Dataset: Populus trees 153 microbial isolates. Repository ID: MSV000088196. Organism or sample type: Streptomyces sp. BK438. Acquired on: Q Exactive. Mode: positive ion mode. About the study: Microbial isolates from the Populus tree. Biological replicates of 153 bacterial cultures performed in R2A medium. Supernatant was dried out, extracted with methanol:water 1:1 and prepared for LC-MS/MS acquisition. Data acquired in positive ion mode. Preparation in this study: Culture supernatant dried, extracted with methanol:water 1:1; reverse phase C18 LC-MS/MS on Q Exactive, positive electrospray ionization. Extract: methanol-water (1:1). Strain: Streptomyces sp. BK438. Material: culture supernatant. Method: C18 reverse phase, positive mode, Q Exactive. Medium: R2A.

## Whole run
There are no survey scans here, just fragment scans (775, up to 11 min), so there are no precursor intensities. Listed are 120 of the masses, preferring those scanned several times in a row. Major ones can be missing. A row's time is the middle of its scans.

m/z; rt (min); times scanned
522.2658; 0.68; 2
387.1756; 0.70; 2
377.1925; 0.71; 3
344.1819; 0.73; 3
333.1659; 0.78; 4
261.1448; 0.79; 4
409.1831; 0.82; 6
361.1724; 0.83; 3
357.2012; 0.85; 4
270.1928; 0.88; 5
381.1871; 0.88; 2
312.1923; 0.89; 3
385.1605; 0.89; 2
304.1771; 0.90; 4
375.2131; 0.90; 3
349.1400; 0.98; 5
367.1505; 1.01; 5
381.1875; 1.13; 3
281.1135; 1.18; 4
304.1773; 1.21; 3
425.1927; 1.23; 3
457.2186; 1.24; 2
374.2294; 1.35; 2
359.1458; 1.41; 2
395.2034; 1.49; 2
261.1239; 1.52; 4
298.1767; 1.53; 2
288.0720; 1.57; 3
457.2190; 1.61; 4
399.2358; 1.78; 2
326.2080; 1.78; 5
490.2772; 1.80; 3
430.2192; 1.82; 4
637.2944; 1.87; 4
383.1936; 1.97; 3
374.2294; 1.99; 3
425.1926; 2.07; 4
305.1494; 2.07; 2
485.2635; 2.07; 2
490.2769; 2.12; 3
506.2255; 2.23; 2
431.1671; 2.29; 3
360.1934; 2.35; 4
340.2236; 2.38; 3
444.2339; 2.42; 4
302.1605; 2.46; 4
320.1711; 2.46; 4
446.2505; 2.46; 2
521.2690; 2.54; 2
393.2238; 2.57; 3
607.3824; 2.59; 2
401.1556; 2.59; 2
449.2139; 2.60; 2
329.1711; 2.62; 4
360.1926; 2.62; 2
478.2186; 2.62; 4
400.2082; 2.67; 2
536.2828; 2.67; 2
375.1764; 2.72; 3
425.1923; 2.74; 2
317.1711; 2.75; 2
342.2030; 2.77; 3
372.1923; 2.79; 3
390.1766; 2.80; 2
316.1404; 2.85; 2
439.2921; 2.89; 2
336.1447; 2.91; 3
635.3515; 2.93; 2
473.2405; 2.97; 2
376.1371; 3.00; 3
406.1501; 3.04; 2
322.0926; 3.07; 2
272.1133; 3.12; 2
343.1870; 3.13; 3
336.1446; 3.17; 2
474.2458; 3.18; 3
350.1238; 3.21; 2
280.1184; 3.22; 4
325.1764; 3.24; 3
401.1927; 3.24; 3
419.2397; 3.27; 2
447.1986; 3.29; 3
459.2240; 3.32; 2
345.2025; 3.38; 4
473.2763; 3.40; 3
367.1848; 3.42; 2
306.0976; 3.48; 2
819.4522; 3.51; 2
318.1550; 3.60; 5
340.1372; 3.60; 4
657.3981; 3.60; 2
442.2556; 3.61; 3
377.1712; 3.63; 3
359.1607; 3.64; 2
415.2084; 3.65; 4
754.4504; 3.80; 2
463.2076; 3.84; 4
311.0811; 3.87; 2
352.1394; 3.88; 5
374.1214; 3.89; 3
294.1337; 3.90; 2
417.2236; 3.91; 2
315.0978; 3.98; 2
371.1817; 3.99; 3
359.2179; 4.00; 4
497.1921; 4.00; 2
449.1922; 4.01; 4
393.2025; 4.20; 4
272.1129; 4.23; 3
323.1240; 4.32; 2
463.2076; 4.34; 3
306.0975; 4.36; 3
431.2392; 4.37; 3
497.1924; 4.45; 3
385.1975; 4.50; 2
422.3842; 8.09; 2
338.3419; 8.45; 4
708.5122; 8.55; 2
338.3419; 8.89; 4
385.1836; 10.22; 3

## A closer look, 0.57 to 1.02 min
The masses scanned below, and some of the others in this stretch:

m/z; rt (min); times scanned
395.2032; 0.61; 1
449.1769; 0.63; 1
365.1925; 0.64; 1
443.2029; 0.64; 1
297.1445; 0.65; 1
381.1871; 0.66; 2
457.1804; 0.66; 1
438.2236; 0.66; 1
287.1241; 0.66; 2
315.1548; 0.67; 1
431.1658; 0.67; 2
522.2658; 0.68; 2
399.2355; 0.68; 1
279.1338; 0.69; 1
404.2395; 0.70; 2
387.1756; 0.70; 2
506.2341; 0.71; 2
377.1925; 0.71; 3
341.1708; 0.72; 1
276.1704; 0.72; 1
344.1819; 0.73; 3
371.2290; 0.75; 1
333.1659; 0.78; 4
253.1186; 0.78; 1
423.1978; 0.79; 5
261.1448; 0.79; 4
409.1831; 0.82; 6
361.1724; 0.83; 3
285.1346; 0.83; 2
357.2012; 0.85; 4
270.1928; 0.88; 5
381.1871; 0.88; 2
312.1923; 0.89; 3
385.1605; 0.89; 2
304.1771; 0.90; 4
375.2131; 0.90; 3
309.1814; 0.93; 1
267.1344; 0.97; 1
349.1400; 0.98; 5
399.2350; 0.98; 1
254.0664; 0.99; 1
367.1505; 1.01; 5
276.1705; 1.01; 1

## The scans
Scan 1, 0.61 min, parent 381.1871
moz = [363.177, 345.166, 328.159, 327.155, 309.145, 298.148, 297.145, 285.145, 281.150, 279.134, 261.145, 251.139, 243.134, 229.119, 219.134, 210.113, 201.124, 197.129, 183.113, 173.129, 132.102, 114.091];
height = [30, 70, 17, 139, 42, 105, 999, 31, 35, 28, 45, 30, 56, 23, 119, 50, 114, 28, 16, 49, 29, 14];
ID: Ion C15H29N2O9+, likely [M+H]+ of C15H28N2O9; structure open. Estimated probability 0.87.
Annotated peaks: 345.166 C15H25N2O7+ (loss of 2 H2O); 327.155 C15H23N2O6+ (loss of 3 H2O); 309.145 C15H21N2O5+; 297.145 C14H21N2O5+; 261.145 C11H21N2O5+; 243.134 C11H19N2O4+; 219.134 C9H19N2O4+; 201.124 C9H17N2O3+; 173.129 C8H17N2O2+

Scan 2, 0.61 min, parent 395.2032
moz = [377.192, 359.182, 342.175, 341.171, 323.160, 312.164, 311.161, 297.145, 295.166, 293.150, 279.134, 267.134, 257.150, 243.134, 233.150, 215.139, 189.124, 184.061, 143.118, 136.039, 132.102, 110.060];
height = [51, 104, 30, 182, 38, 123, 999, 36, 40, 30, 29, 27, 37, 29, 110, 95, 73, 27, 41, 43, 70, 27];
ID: Ion C16H31N2O9+, likely [M+H]+ of C16H30N2O9; structure open. Estimated probability 0.85. Likely class: Carboxylic acids and derivatives.
Annotated peaks: 377.192 C16H29N2O8+ (loss of H2O); 359.182 C16H27N2O7+ (loss of 2 H2O); 341.171 C16H25N2O6+ (loss of 3 H2O); 311.161 C15H23N2O5+; 295.166 C15H23N2O4+; 233.150 C10H21N2O4+; 215.139 C10H19N2O3+; 189.124 C8H17N2O3+; 143.118 C7H15N2O+; 136.039 C7H6NO2+; 132.102 C6H14NO2+

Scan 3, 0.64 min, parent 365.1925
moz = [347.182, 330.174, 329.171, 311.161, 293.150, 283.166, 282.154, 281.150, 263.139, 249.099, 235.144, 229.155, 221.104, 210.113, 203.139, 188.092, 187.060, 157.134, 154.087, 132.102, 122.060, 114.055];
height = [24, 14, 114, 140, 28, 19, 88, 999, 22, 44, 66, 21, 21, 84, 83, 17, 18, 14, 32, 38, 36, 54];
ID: Ion C15H29N2O8+, likely [M+H]+ of C15H28N2O8; structure open. Estimated probability 0.84.
Annotated peaks: 329.171 C15H25N2O6+ (loss of 2 H2O); 311.161 C15H23N2O5+ (loss of 3 H2O); 281.150 C14H21N2O4+; 235.144 C13H19N2O2+; 203.139 C9H19N2O3+; 114.055 C5H8NO2+

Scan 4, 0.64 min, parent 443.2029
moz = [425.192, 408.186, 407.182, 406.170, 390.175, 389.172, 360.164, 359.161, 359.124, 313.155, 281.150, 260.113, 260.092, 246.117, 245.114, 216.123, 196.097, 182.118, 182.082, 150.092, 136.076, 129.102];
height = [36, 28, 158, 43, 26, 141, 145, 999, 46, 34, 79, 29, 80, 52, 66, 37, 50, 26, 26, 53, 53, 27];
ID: Ion formula probably C20H31N2O9+. Estimated probability 0.53.
Annotated peaks: 407.182 C20H27N2O7+ (loss of 2 H2O); 389.172 C20H25N2O6+ (loss of 3 H2O); 359.161 C19H23N2O5+; 359.124 C18H19N2O6+; 281.150 C14H21N2O4+; 245.114 C10H17N2O5+; 196.097 C10H14NO3+; 150.092 C9H12NO+; 136.076 C8H10NO+

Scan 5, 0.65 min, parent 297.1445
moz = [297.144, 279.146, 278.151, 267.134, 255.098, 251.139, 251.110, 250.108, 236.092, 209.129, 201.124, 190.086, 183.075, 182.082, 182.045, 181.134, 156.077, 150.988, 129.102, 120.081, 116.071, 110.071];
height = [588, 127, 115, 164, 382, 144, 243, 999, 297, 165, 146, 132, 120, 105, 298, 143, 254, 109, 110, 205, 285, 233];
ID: Ion formula probably C14H21N2O5+. Another ion of the same compound would help confirm this. Estimated probability 0.84.
Annotated peaks: 297.144 C14H21N2O5+ precursor; 267.134 C13H19N2O4+ (loss of CH2O); 255.098 C11H15N2O5+ (loss of C3H6); 251.139 C13H19N2O3+ (loss of CH2O2); 250.108 C13H16NO4+ (loss of CH5NO); 236.092 C12H14NO4+ (loss of C2H7NO); 209.129 C11H17N2O2+ (loss of C3H4O3); 201.124 C9H17N2O3+ (loss of C5H4O2); 190.086 C11H12NO2+; 182.082 C9H12NO3+; 182.045 C8H8NO4+; 181.134 C10H17N2O+; 116.071 C5H10NO2+

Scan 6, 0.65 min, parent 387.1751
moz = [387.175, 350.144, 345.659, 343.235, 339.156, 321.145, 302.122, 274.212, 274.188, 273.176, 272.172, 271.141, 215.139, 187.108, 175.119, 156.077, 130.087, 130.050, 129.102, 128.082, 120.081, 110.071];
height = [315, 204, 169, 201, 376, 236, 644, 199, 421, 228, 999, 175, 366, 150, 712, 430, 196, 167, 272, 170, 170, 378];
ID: Comes out with scan 3, and the two masses fit one molecule, C15H28N2O8, as [M+H]+ there and [M+Na]+ here. Without that clue: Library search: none. No formula scored well. Fragments with one fitting formula: 156.077 C6H10N3O2+, 130.087 C6H12NO2+, 130.050 C5H8NO3+, 128.082 C5H10N3O+, 110.071 C5H8N3+.

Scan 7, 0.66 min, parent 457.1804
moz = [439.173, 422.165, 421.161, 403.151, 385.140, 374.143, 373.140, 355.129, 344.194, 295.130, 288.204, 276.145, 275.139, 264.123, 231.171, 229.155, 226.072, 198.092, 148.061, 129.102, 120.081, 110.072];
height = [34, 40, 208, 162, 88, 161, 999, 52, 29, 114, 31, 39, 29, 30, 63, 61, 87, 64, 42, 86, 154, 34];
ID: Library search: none. Formula candidates: C20H29N2O10+, score 0.19.

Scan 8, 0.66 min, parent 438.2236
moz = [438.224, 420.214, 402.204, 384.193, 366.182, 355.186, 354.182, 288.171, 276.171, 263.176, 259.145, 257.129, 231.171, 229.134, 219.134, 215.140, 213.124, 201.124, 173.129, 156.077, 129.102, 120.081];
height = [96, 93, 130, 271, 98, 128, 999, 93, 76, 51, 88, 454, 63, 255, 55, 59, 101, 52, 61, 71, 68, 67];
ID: Ion C21H32N3O7+, likely [M+H]+ of C21H31N3O7; structure open. Estimated probability 0.73.
Annotated peaks: 438.224 C21H32N3O7+ precursor; 420.214 C21H30N3O6+ (loss of H2O); 402.204 C21H28N3O5+ (loss of 2 H2O); 384.193 C21H26N3O4+ (loss of 3 H2O); 366.182 C21H24N3O3+; 354.182 C20H24N3O3+; 288.171 C16H22N3O2+; 276.171 C15H22N3O2+; 263.176 C15H23N2O2+; 259.145 C15H19N2O2+; 257.129 C15H17N2O2+; 231.171 C11H23N2O3+; 229.134 C14H17N2O+; 219.134 C9H19N2O4+; 215.140 C10H19N2O3+; 213.124 C10H17N2O3+; 201.124 C9H17N2O3+; 173.129 C8H17N2O2+; 156.077 C6H10N3O2+

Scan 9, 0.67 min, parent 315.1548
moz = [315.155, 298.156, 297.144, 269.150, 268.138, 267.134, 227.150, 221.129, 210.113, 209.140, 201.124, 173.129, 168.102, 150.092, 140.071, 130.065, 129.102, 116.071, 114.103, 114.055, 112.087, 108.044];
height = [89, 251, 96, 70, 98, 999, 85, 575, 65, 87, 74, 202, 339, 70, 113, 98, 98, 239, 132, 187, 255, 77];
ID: Ion C14H23N2O6+, likely [M+H]+ of C14H22N2O6; structure open. Estimated probability 0.90.
Annotated peaks: 315.155 C14H23N2O6+ precursor; 297.144 C14H21N2O5+ (loss of H2O); 269.150 C13H21N2O4+ (loss of CH2O2); 267.134 C13H19N2O4+ (loss of CH4O2); 221.129 C12H17N2O2+ (loss of C2H6O4); 210.113 C11H16NO3+; 201.124 C9H17N2O3+; 173.129 C8H17N2O2+; 168.102 C9H14NO2+; 150.092 C9H12NO+; 140.071 C7H10NO2+; 130.065 C9H8N+; 116.071 C5H10NO2+; 114.055 C5H8NO2+; 108.044 C6H6NO+

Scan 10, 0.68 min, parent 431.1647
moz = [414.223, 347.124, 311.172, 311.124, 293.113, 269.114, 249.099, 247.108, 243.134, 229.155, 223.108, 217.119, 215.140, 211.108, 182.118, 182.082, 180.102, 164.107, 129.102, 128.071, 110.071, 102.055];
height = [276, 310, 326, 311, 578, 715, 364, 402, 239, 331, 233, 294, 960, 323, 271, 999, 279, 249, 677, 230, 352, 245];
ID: Ion C18H27N2O10+, likely [M+H]+ of C18H26N2O10; structure open. Estimated probability 0.83. Likely class: Carboxylic acids and derivatives. A better scan would help confirm this.
Annotated peaks: 347.124 C17H19N2O6+; 311.172 C16H25NO5+•; 311.124 C14H19N2O6+; 293.113 C14H17N2O5+; 269.114 C12H17N2O5+; 249.099 C13H15NO4+•; 247.108 C13H15N2O3+; 243.134 C11H19N2O4+; 229.155 C11H21N2O3+; 223.108 C11H15N2O3+; 217.119 C9H17N2O4+; 215.140 C10H19N2O3+; 211.108 C10H15N2O3+; 182.118 C10H16NO2+; 182.082 C9H12NO3+; 180.102 C10H14NO2+; 164.107 C10H14NO+; 128.071 C6H10NO2+; 102.055 C4H8NO2+

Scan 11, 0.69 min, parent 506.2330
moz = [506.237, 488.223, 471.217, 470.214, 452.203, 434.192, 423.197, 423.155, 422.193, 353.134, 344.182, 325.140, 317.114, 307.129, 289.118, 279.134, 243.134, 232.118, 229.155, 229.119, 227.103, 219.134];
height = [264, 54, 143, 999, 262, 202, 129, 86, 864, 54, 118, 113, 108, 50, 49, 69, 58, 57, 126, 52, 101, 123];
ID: Ion C21H36N3O11+, likely [M+H]+ of C21H35N3O11; structure open. Estimated probability 0.85.
Annotated peaks: 506.237 C21H36N3O11+ precursor; 488.223 C21H34N3O10+ (loss of H2O); 470.214 C21H32N3O9+ (loss of 2 H2O); 452.203 C21H30N3O8+ (loss of 3 H2O); 434.192 C21H28N3O7+; 422.193 C20H28N3O7+; 344.182 C15H26N3O6+; 325.140 C15H21N2O6+; 279.134 C14H19N2O4+; 243.134 C11H19N2O4+; 232.118 C10H18NO5+; 229.155 C11H21N2O3+; 229.119 C10H17N2O4+; 227.103 C10H15N2O4+; 219.134 C9H19N2O4+

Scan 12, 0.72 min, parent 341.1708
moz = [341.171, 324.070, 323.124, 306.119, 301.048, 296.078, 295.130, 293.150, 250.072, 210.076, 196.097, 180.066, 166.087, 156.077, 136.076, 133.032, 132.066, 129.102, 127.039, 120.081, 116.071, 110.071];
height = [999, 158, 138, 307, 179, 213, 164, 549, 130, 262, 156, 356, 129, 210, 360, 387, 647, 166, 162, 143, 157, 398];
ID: Ion C16H25N2O6+, likely [M+H]+ of C16H24N2O6; structure open. Estimated probability 0.75.
Annotated peaks: 341.171 C16H25N2O6+ precursor; 295.130 C14H19N2O5+ (loss of C2H6O); 293.150 C15H21N2O4+ (loss of CH4O2); 210.076 C10H12NO4+; 196.097 C10H14NO3+; 180.066 C9H10NO3+; 166.087 C9H12NO2+; 136.076 C8H10NO+; 132.066 C5H10NO3+; 127.039 C6H7O3+; 116.071 C5H10NO2+

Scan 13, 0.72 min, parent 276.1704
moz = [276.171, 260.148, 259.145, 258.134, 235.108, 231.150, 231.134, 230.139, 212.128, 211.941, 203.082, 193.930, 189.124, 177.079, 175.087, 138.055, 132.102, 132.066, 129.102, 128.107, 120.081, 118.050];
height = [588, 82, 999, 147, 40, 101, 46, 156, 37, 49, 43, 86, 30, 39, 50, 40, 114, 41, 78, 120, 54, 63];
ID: The ion is C15H22N3O2+. Estimated probability 0.96. Likely class: Carboxylic acids and derivatives. A better scan would help confirm this.
Possible structures for C15H21N3O2 [M+H]+ (probability): 0.35 3-(4-aminobutyl)-6-benzylpiperazine-2,5-dione, NCCCCC1NC(=O)C(Cc2ccccc2)NC1=O; 0.65 not listed
Annotated peaks: 276.171 C15H22N3O2+ precursor; 259.145 C15H19N2O2+ (loss of NH3); 231.150 C14H19N2O+ (loss of CH3NO); 203.082 C11H11N2O2+ (loss of C4H11N); 175.087 C10H11N2O+; 138.055 C7H8NO2+; 132.102 C6H14NO2+; 128.107 C7H14NO+

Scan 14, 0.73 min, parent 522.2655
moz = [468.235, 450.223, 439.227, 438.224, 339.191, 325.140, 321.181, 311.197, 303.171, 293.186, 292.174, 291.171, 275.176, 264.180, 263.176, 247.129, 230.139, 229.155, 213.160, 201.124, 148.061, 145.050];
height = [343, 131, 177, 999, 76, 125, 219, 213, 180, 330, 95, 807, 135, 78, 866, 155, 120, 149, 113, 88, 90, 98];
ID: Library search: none. No formula scored well. Precursor loses 3 H2O to 468.235. Fragments with one fitting formula: 148.061 C5H10NO4+, 145.050 C6H9O4+.

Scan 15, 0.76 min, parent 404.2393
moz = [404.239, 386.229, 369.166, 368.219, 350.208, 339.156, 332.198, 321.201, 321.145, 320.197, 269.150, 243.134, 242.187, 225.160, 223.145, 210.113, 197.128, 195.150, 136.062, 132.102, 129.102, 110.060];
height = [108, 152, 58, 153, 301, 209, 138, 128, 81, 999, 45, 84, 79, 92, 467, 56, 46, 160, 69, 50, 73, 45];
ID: Ion C18H34N3O7+, likely [M+H]+ of C18H33N3O7; structure open. Estimated probability 0.80.
Annotated peaks: 404.239 C18H34N3O7+ precursor; 386.229 C18H32N3O6+ (loss of H2O); 368.219 C18H30N3O5+ (loss of 2 H2O); 350.208 C18H28N3O4+ (loss of 3 H2O); 332.198 C18H26N3O3+; 320.197 C17H26N3O3+; 269.150 C13H21N2O4+; 243.134 C11H19N2O4+; 242.187 C12H24N3O2+; 225.160 C12H21N2O2+; 223.145 C12H19N2O2+; 210.113 C11H16NO3+; 197.128 C10H17N2O2+; 195.150 C11H19N2O+; 132.102 C6H14NO2+; 110.060 C6H8NO+

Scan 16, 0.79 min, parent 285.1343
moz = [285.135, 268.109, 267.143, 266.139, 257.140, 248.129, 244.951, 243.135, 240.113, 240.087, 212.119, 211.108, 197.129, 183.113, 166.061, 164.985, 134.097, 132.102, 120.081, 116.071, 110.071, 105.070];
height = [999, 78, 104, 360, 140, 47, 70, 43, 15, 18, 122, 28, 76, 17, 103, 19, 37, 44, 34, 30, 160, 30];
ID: Ion formula probably C15H17N4O2+.

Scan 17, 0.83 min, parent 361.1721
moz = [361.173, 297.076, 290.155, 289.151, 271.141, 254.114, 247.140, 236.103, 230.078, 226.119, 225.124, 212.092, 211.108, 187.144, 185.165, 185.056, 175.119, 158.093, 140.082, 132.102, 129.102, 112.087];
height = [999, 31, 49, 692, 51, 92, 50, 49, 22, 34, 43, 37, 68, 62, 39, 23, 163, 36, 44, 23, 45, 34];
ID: Ion C14H25N4O7+, likely [M+H]+ of C14H24N4O7; structure open. A better scan would help confirm this. Estimated probability 0.84.
Annotated peaks: 361.173 C14H25N4O7+ precursor; 289.151 C11H21N4O5+ (loss of C3H4O2); 271.141 C11H19N4O4+ (loss of C3H6O3); 254.114 C11H16N3O4+; 247.140 C9H19N4O4+; 236.103 C11H14N3O3+; 226.119 C10H16N3O3+; 225.124 C11H17N2O3+; 212.092 C10H14NO4+; 211.108 C10H15N2O3+; 187.144 C9H19N2O2+; 185.165 C10H21N2O+; 175.119 C6H15N4O2+; 158.093 C6H12N3O2+; 140.082 C6H10N3O+; 112.087 C5H10N3+

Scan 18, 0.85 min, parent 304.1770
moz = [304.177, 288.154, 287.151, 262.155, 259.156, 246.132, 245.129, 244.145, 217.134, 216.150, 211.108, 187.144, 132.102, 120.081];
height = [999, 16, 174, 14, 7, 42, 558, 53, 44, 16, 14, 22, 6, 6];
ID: Tentatively N=C(N)NCCCC1NC(=O)C(Cc2ccccc2)NC1=O or a related isomer (C15H21N5O2, [M+H]+). Estimated probability 0.66. Likely class: Carboxylic acids and derivatives.
Annotated peaks: 304.177 C15H22N5O2+ precursor; 287.151 C15H19N4O2+ (loss of NH3); 245.129 C14H17N2O2+ (loss of CH5N3); 244.145 C14H18N3O+ (loss of CH4N2O); 217.134 C13H17N2O+ (loss of C2H5N3O)

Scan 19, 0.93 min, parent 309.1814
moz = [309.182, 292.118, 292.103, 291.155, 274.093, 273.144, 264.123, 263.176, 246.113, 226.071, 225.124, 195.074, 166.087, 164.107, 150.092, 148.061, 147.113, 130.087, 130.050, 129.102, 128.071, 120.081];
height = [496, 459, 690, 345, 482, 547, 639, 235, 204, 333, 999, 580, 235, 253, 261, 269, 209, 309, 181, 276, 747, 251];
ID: Ion formula probably C16H25N2O4+. A better scan would help confirm this. Estimated probability 0.74.
Annotated peaks: 309.182 C16H25N2O4+ precursor; 264.123 C14H18NO4+ (loss of C2H7N); 263.176 C15H23N2O2+ (loss of CH2O2); 246.113 C14H16NO3+; 225.124 C11H17N2O3+ (loss of C5H8O); 166.087 C9H12NO2+; 164.107 C10H14NO+; 150.092 C9H12NO+; 148.061 C5H10NO4+; 147.113 C6H15N2O2+; 130.087 C6H12NO2+; 130.050 C5H8NO3+; 128.071 C6H10NO2+

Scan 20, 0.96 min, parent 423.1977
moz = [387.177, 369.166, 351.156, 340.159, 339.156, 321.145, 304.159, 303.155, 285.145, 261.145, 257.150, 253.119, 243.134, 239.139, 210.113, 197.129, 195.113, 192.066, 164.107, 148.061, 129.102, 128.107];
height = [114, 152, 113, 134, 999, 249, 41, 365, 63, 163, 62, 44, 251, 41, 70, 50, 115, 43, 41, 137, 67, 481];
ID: Ion C17H31N2O10+, likely [M+H]+ of C17H30N2O10; structure open. Estimated probability 0.90.
Annotated peaks: 387.177 C17H27N2O8+ (loss of 2 H2O); 369.166 C17H25N2O7+ (loss of 3 H2O); 351.156 C17H23N2O6+; 339.156 C16H23N2O6+; 321.145 C16H21N2O5+; 303.155 C13H23N2O6+; 285.145 C13H21N2O5+; 261.145 C11H21N2O5+; 257.150 C12H21N2O4+; 243.134 C11H19N2O4+; 239.139 C12H19N2O3+; 210.113 C11H16NO3+; 197.129 C10H17N2O2+; 195.113 C10H15N2O2+; 192.066 C10H10NO3+; 164.107 C10H14NO+; 148.061 C5H10NO4+; 128.107 C7H14NO+

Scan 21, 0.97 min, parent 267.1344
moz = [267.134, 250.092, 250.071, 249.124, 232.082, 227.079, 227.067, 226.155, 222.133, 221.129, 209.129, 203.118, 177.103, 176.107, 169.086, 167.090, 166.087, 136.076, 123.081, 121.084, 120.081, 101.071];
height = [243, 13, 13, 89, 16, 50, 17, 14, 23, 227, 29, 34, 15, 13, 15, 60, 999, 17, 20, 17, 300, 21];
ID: [M+H]+ of C13H18N2O4; probably H-Thr-Phe-OH, CC(O)C(N)C(=O)NC(Cc1ccccc1)C(=O)O or a near isomer. Estimated probability 0.84. Likely class: Carboxylic acids and derivatives.
Annotated peaks: 267.134 C13H19N2O4+ precursor; 249.124 C13H17N2O3+ (loss of H2O); 221.129 C12H17N2O2+ (loss of CH2O2); 166.087 C9H12NO2+

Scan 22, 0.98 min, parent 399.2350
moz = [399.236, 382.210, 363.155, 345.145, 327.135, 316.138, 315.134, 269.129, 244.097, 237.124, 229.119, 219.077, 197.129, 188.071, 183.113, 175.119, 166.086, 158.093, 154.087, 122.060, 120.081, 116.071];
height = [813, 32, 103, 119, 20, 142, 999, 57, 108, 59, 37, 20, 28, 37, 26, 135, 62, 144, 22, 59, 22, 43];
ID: The ion is C17H31N6O5+. A better scan would help confirm this. Much of the strong signal is not assigned to this ion.

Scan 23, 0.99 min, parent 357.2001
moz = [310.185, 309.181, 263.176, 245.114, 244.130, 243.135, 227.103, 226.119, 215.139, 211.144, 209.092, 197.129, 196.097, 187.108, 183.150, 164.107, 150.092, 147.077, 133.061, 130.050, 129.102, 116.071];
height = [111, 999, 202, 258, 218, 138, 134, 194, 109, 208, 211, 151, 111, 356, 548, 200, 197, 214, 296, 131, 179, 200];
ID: Ion formula probably C17H29N2O6+. Estimated probability 0.75.
Annotated peaks: 309.181 C16H25N2O4+ (loss of CH4O2); 263.176 C15H23N2O2+ (loss of C2H6O4); 245.114 C10H17N2O5+; 243.135 C11H19N2O4+; 227.103 C10H15N2O4+; 215.139 C10H19N2O3+; 211.144 C11H19N2O2+; 209.092 C10H13N2O3+; 197.129 C10H17N2O2+; 196.097 C10H14NO3+; 187.108 C8H15N2O3+; 183.150 C10H19N2O+; 164.107 C10H14NO+; 150.092 C9H12NO+; 147.077 C5H11N2O3+; 133.061 C4H9N2O3+; 130.050 C5H8NO3+; 116.071 C5H10NO2+

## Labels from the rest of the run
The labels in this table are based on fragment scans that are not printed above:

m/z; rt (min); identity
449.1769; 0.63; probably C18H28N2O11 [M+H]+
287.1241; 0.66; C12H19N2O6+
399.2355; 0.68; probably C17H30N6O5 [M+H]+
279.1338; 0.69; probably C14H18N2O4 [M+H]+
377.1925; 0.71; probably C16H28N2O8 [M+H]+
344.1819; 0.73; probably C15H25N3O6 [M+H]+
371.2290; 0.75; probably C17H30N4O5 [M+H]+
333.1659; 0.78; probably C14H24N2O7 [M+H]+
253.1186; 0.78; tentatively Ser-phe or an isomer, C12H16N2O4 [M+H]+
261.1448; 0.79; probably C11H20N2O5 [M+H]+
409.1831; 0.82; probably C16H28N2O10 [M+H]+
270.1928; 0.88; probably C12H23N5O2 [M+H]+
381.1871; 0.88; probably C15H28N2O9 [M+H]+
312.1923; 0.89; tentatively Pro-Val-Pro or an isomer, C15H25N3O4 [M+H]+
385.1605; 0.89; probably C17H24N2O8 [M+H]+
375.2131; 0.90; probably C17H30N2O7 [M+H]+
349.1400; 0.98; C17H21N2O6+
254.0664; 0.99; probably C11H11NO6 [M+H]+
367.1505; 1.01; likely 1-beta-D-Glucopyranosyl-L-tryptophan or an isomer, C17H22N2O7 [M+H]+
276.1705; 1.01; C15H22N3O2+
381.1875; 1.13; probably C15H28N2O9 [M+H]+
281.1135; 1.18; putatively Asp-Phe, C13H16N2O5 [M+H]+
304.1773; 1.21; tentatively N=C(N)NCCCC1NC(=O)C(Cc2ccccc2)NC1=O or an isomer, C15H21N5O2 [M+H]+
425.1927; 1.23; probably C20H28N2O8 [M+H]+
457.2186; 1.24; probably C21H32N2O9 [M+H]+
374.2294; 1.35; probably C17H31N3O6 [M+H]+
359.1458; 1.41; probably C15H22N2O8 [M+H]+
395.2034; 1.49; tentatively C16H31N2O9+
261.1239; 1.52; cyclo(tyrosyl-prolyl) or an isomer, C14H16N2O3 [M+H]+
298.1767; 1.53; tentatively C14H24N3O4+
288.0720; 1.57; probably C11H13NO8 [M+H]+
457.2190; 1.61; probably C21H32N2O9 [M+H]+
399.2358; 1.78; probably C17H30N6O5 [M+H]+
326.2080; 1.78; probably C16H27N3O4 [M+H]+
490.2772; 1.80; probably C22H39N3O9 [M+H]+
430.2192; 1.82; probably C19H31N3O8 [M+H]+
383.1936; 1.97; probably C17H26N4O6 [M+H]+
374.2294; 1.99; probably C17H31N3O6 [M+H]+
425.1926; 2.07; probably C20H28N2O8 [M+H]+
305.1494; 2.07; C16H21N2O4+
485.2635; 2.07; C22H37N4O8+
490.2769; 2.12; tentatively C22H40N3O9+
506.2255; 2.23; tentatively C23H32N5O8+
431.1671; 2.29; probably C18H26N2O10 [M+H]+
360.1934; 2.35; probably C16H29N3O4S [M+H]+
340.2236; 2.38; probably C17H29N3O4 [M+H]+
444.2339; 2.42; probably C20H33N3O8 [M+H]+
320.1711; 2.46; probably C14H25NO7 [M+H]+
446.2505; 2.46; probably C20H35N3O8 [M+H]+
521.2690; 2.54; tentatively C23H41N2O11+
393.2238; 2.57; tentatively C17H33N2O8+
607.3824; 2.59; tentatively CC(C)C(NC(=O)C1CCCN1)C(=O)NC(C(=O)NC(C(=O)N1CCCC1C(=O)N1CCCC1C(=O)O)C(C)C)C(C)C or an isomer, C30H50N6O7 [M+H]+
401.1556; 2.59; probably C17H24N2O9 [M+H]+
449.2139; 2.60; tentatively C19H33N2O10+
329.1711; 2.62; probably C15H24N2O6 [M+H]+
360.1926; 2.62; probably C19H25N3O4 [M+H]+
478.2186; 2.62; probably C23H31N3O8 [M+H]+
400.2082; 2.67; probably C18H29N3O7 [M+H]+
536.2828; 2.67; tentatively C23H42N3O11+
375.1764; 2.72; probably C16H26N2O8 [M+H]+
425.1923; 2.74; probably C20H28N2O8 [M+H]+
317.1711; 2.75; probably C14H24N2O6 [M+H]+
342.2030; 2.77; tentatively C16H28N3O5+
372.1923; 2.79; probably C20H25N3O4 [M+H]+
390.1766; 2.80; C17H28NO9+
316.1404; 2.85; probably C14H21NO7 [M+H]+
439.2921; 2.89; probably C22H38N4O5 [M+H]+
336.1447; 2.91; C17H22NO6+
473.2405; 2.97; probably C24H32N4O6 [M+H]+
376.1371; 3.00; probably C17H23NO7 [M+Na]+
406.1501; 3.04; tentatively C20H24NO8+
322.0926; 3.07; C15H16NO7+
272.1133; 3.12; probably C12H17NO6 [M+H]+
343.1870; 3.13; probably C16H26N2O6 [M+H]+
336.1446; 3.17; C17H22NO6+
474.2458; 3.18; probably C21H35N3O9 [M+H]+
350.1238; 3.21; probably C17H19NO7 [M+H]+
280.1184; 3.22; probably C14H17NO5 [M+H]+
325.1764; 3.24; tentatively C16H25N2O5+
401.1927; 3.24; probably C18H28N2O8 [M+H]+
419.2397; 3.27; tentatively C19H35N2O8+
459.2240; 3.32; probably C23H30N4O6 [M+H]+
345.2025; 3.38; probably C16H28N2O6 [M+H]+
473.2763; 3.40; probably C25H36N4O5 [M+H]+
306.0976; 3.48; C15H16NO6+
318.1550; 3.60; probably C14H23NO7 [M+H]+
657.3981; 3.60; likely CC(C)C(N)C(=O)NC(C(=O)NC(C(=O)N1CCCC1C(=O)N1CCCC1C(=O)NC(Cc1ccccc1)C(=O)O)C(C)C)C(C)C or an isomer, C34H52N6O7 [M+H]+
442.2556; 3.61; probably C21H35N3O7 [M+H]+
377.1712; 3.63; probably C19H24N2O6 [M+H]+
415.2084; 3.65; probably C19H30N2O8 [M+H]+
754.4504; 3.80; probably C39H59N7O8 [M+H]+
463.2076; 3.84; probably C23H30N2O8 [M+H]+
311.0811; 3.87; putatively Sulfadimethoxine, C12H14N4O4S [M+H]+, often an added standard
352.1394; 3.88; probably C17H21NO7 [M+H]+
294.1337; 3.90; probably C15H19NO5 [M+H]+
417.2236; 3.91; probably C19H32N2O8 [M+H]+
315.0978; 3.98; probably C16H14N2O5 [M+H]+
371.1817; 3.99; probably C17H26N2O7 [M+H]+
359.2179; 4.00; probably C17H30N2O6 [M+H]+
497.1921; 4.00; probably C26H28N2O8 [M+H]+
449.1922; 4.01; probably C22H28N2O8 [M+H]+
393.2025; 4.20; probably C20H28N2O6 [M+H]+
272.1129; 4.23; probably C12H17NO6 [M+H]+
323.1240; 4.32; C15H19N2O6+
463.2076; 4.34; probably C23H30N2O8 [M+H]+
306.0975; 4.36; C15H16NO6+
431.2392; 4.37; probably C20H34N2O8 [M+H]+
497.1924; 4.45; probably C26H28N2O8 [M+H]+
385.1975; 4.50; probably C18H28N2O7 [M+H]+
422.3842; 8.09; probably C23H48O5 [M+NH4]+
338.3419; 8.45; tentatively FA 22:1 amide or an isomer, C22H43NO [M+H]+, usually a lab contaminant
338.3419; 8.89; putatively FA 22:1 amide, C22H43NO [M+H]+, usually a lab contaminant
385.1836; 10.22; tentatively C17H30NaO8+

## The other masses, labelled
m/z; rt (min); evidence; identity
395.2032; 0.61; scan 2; probably C16H30N2O9 [M+H]+
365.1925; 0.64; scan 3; probably C15H28N2O8 [M+H]+
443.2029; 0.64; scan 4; tentatively C20H31N2O9+
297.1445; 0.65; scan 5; tentatively C14H21N2O5+
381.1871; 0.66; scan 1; probably C15H28N2O9 [M+H]+
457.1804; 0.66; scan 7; no label
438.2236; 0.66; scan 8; probably C21H31N3O7 [M+H]+
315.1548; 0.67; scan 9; probably C14H22N2O6 [M+H]+
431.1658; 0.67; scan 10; probably C18H26N2O10 [M+H]+
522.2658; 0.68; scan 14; no label
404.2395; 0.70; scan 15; probably C18H33N3O7 [M+H]+
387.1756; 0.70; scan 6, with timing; probably [M+Na]+ of the molecule that gives 365.1925 (C15H28N2O8)
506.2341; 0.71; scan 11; probably C21H35N3O11 [M+H]+
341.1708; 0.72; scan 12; probably C16H24N2O6 [M+H]+
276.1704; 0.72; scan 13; probably C15H22N3O2+
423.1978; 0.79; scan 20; probably C17H30N2O10 [M+H]+
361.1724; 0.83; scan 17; probably C14H24N4O7 [M+H]+
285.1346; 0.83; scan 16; tentatively C15H17N4O2+
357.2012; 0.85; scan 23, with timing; probably [M+H-H2O]+ of the molecule that gives 375.2131 (C17H30N2O7)
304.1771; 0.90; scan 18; tentatively N=C(N)NCCCC1NC(=O)C(Cc2ccccc2)NC1=O or an isomer, C15H21N5O2 [M+H]+
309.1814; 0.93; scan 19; tentatively C16H25N2O4+
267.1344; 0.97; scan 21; likely H-Thr-Phe-OH or an isomer, C13H18N2O4 [M+H]+
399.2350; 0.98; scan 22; probably C17H31N6O5+ (the spectrum may be mixed)
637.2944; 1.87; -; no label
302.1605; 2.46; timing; probably [M+H-H2O]+ of the molecule that gives 320.1711 (C14H25NO7)
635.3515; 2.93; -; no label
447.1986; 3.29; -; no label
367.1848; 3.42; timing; probably [M+Na]+ of the molecule that gives 345.2025 (C16H28N2O6)
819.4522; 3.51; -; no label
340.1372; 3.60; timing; probably [M+Na]+ of the molecule that gives 318.1550 (C14H23NO7)
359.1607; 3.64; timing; probably [M+H-H2O]+ of the molecule that gives 377.1712 (C19H24N2O6)
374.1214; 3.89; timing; probably [M+Na]+ of the molecule that gives 352.1394 (C17H21NO7)
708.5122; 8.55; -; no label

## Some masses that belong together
- At 0.64 min, 2 masses probably come from one molecule, C15H28N2O8: 365.1925 [M+H]+ and 387.1756 [M+Na]+.
- At 0.90 min, 2 masses probably come from one molecule, C17H30N2O7: 375.2131 [M+H]+ and 357.2012 [M+H-H2O]+.
- At 2.46 min, 2 masses probably come from one molecule, C14H25NO7: 320.1711 [M+H]+ and 302.1605 [M+H-H2O]+.
- At 3.38 min, 2 masses probably come from one molecule, C16H28N2O6: 345.2025 [M+H]+ and 367.1848 [M+Na]+.
- At 3.60 min, 2 masses probably come from one molecule, C14H23NO7: 318.1550 [M+H]+ and 340.1372 [M+Na]+.
- At 3.63 min, 2 masses probably come from one molecule, C19H24N2O6: 377.1712 [M+H]+ and 359.1607 [M+H-H2O]+.
- At 3.88 min, 2 masses probably come from one molecule, C17H21NO7: 352.1394 [M+H]+ and 374.1214 [M+Na]+.